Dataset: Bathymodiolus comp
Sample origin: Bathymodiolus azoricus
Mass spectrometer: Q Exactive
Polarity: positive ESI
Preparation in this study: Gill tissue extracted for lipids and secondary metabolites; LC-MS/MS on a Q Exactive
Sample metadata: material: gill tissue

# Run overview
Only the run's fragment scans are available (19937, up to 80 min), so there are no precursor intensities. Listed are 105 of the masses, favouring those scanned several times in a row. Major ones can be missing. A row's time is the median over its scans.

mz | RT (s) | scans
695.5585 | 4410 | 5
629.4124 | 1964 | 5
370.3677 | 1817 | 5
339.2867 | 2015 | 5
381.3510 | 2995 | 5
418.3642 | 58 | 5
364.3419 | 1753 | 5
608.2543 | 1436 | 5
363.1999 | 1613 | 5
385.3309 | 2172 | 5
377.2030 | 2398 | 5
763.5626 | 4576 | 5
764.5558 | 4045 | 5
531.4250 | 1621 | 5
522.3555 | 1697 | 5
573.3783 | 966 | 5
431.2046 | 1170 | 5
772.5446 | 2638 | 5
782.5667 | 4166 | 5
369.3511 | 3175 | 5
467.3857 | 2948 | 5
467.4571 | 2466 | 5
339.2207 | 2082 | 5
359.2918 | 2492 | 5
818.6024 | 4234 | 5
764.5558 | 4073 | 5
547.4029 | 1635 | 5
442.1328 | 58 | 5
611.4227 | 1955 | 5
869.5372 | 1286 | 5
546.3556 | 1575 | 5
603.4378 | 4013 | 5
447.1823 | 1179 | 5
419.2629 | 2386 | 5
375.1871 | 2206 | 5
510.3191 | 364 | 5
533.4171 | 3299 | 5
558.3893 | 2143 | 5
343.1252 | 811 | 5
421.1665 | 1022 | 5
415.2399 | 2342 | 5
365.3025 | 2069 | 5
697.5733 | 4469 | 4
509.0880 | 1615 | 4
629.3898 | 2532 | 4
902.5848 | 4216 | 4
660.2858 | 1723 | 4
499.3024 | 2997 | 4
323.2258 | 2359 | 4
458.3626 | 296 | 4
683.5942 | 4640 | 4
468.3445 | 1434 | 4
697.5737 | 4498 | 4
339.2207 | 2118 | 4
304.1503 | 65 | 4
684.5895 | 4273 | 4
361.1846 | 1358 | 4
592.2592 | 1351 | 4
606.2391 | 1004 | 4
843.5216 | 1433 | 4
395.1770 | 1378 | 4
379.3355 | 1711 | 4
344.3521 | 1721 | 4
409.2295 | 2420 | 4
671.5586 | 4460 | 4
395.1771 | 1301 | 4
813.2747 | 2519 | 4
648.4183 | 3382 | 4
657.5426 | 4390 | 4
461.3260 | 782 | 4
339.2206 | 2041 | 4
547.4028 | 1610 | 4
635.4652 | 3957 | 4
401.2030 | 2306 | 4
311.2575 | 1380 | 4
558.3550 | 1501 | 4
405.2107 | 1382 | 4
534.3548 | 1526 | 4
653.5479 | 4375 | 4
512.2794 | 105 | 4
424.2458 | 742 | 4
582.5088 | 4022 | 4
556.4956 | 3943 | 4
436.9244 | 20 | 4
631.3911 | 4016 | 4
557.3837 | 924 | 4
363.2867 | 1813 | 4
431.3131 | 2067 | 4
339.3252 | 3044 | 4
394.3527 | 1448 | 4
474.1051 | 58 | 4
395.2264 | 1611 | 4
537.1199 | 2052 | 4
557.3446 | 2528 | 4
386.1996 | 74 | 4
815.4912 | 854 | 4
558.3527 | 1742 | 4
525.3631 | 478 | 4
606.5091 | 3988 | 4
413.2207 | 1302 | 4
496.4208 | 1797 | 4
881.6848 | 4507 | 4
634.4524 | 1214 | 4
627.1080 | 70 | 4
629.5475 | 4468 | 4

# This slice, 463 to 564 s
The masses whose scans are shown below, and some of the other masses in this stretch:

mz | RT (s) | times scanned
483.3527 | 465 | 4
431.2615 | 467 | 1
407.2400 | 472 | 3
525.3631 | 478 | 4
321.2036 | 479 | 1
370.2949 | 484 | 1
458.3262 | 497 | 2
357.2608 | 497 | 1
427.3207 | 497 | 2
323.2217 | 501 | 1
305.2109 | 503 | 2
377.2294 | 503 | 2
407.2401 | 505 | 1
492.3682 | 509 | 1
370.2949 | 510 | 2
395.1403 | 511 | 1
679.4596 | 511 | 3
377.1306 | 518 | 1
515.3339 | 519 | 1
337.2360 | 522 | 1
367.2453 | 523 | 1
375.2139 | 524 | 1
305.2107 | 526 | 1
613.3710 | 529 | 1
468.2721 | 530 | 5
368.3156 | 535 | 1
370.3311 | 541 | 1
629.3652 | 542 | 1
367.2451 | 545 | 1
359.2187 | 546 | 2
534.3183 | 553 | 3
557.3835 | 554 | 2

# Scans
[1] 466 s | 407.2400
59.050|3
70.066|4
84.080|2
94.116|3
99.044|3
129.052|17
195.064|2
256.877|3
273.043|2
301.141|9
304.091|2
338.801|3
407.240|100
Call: By mass alone: 99.044 C5H7O2+, 70.066 C4H8N+, 59.050 C3H7O+.

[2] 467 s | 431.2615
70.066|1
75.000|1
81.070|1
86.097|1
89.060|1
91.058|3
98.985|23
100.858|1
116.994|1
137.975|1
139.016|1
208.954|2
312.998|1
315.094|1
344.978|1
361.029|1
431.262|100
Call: Tentative composition C20H40NaO8+. Another ion of the same compound would help confirm this. (p = 0.87).
Fragment ions: m/z 81.070 C6H9+ | m/z 431.262 precursor

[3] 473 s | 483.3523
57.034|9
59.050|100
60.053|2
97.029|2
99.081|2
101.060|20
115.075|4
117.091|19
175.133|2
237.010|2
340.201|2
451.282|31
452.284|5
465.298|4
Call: Tentatively PPG (8), CC(O)COC(C)COC(C)COC(C)COC(C)COC(C)COC(C)COC(C)CO (C24H50O9, [M+H]+). (p = 0.57). Likely class: Organooxygen compounds.
Fragment ions: m/z 57.034 C3H5O+ | m/z 59.050 C3H7O+ | m/z 101.060 C5H9O2+ | m/z 115.075 C6H11O2+ | m/z 117.091 C6H13O2+
Chance of each structure for C24H50O9 [M+H]+: 0.57 PPG (8), CC(O)COC(C)COC(C)COC(C)COC(C)COC(C)COC(C)COC(C)CO | 0.43 other

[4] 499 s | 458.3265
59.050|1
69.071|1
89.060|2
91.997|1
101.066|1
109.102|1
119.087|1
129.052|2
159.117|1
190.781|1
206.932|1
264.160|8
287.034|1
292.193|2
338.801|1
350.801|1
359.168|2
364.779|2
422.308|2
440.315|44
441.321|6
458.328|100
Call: Composition C28H44NO4+; not identified further. (p = 0.97).
Fragment ions: m/z 264.160 C15H22NO3+ | m/z 440.315 C28H42NO3+ | m/z 458.328 precursor

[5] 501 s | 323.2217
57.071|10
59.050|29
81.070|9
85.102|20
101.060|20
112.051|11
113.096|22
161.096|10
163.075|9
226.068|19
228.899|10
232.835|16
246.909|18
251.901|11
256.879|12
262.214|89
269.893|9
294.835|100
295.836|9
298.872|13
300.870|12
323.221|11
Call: Tentative composition C19H31O4+. Another ion of the same compound would help confirm this.

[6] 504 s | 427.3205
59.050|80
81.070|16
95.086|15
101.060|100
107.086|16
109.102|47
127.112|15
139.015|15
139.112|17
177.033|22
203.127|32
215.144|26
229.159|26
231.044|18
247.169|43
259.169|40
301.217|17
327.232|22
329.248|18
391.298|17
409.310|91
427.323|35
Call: Composition C28H43O3+; not identified further. (p = 0.99).
Fragment ions: m/z 59.050 C3H7O+ | m/z 81.070 C6H9+ | m/z 95.086 C7H11+ | m/z 101.060 C5H9O2+ | m/z 107.086 C8H11+ | m/z 109.102 C8H13+ | m/z 127.112 C8H15O+ | m/z 139.112 C9H15O+ | m/z 215.144 C15H19O+ | m/z 229.159 C16H21O+ | m/z 247.169 C16H23O2+ | m/z 301.217 C20H29O2+ | m/z 327.232 C22H31O2+ | m/z 329.248 C22H33O2+ | m/z 427.323 precursor

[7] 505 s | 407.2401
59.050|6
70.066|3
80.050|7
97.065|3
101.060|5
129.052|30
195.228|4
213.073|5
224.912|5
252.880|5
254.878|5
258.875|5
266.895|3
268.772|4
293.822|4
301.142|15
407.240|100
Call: By mass alone: 101.060 C5H9O2+, 80.050 C5H6N+, 70.066 C4H8N+.

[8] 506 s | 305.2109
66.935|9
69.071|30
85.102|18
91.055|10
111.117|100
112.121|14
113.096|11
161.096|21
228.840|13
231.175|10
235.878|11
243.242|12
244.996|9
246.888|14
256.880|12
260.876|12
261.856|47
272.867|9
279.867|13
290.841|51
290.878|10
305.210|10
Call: Ion C19H29O3+, likely [M+H]+ of C19H28O3; structure open.

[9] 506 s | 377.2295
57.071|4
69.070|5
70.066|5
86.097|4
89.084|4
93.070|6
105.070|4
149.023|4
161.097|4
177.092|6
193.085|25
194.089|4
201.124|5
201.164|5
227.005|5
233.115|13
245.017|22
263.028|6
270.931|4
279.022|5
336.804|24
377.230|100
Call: By mass alone: 105.070 C8H9+, 93.070 C7H9+, 86.097 C5H12N+, 70.066 C4H8N+, 69.070 C5H9+, 57.071 C4H9+.

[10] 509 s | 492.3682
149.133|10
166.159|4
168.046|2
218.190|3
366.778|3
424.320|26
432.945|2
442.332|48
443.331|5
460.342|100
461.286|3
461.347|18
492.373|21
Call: Tentative composition C29H50NO5+.

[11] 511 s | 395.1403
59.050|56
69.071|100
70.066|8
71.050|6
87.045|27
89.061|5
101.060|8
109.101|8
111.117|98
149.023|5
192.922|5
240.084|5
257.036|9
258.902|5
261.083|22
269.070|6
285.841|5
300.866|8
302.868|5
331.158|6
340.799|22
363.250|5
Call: By mass alone: 111.117 C8H15+, 109.101 C8H13+, 101.060 C5H9O2+, 89.061 C4H9O2+, 87.045 C4H7O2+, 71.050 C4H7O+, 70.066 C4H8N+, 69.071 C5H9+.

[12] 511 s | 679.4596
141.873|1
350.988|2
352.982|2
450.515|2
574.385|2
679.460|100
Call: Composition C33H68NaO12+; not identified further. Another ion of the same compound would help confirm this.

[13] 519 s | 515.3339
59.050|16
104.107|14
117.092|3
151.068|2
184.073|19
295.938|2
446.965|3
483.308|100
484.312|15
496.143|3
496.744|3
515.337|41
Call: Losses from the precursor: CH4O to 483.308. By mass alone: 104.107 C5H14NO+, 59.050 C3H7O+.

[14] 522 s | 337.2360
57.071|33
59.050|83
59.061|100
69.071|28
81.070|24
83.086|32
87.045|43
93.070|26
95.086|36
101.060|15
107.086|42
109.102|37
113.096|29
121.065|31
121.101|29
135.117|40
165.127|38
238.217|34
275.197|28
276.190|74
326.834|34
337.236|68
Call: Tentative composition C20H33O4+. This spectrum alone may not be enough to confirm it. (p = 0.70).
Fragment ions: m/z 57.071 C4H9+ | m/z 59.050 C3H7O+ | m/z 69.071 C5H9+ | m/z 81.070 C6H9+ | m/z 83.086 C6H11+ | m/z 87.045 C4H7O2+ | m/z 93.070 C7H9+ | m/z 95.086 C7H11+ | m/z 101.060 C5H9O2+ | m/z 107.086 C8H11+ | m/z 109.102 C8H13+ | m/z 113.096 C7H13O+ | m/z 121.065 C8H9O+ | m/z 121.101 C9H13+ | m/z 135.117 C10H15+ | m/z 165.127 C11H17O+ | m/z 337.236 precursor

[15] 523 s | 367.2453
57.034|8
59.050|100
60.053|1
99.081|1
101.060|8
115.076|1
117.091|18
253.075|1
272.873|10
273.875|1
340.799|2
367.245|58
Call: By mass alone: 117.091 C6H13O2+, 101.060 C5H9O2+, 59.050 C3H7O+. Tentative formulas, best first: C19H36NaO5+ 0.16.

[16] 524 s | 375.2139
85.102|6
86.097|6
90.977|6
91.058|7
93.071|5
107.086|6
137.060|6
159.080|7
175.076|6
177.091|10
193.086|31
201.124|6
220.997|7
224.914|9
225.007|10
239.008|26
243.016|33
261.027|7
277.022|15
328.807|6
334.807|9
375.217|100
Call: By mass alone: 137.060 C8H9O2+, 107.086 C8H11+, 93.071 C7H9+, 86.097 C5H12N+, 85.102 C6H13+.

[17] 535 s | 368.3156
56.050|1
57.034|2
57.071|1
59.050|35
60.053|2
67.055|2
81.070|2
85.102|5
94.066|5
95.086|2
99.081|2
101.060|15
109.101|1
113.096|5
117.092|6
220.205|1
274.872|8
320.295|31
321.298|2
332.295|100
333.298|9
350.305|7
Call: Ion C22H42NO3+, likely [M+H]+ of C22H41NO3; structure open. (p = 0.92).
Fragment ions: m/z 59.050 C3H7O+ | m/z 85.102 C6H13+ | m/z 94.066 C6H8N+ | m/z 101.060 C5H9O2+ | m/z 113.096 C7H13O+ | m/z 117.092 C6H13O2+ | m/z 320.295 C21H38NO+ | m/z 332.295 C22H38NO+

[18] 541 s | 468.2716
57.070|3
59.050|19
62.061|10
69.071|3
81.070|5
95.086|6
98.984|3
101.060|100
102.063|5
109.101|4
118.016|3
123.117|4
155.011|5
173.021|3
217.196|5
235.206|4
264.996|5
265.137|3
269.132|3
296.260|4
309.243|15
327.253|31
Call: A weak lead: LPE 16:1;O, C21H42NO8P, [M+H]+. (p = 0.67).
Fragment ions: m/z 59.050 C3H7O+ | m/z 62.061 C2H8NO+ | m/z 81.070 C6H9+ | m/z 95.086 C7H11+ | m/z 101.060 C5H9O2+ | m/z 155.011 C3H8O5P+ | m/z 217.196 C16H25+ | m/z 235.206 C16H27O+ | m/z 309.243 C19H33O3+ | m/z 327.253 C19H35O4+

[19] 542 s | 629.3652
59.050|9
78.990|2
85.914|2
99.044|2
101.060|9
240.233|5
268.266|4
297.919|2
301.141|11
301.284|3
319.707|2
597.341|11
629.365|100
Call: Losses from the precursor: CH4O to 597.341. By mass alone: 101.060 C5H9O2+, 99.044 C5H7O2+, 59.050 C3H7O+. Tentative formulas, best first: C31H53N2O11+ 0.09.

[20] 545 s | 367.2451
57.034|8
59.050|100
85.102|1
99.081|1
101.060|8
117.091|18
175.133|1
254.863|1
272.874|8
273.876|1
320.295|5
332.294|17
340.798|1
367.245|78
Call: By mass alone: 117.091 C6H13O2+, 101.060 C5H9O2+, 59.050 C3H7O+, 57.034 C3H5O+. Tentative formulas, best first: C19H36NaO5+ 0.15.

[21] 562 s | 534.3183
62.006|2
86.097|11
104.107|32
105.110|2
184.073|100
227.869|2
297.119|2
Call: Likely the lipid PC 18:2 (C26H48NO8P, [M+H]+). (p = 0.88).
Fragment ions: m/z 86.097 C5H12N+ | m/z 104.107 C5H14NO+ | m/z 184.073 C5H15NO4P+

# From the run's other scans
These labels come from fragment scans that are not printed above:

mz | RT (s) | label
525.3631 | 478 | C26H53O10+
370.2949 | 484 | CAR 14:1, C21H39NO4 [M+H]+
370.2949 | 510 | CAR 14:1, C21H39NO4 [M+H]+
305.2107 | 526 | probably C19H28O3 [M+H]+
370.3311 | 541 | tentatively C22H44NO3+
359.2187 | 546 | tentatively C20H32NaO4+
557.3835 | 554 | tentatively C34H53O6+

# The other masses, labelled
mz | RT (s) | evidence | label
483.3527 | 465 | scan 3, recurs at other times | tentatively PPG (8), C24H50O9 [M+H]+, usually a lab contaminant (perhaps background, or a peak's tail)
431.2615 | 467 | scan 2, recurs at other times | tentatively C20H40NaO8+ (perhaps background, or a peak's tail)
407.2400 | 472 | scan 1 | unlabelled
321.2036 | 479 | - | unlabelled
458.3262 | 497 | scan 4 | C28H44NO4+
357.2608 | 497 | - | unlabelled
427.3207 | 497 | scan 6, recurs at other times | C28H43O3+ (perhaps background, or a peak's tail)
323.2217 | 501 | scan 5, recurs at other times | tentatively C19H31O4+ (perhaps background, or a peak's tail)
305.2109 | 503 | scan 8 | probably C19H28O3 [M+H]+
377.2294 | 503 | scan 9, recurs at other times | unlabelled (perhaps background, or a peak's tail)
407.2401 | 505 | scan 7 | unlabelled
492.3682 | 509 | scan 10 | tentatively C29H50NO5+
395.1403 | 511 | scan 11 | unlabelled
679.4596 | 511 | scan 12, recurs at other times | probably C33H68NaO12+ (perhaps background, or a peak's tail)
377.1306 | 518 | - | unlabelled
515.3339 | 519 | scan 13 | unlabelled
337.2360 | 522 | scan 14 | tentatively C20H33O4+
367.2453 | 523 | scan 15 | unlabelled
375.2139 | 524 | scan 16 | unlabelled
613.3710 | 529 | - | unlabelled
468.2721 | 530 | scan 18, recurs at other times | tentatively LPE 16:1;O, C21H42NO8P [M+H]+ (perhaps background, or a peak's tail)
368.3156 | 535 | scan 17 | probably C22H41NO3 [M+H]+
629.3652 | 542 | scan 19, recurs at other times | unlabelled (perhaps background, or a peak's tail)
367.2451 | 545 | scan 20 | unlabelled
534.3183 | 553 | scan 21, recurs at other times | likely PC 18:2, C26H48NO8P [M+H]+ (perhaps background, or a peak's tail)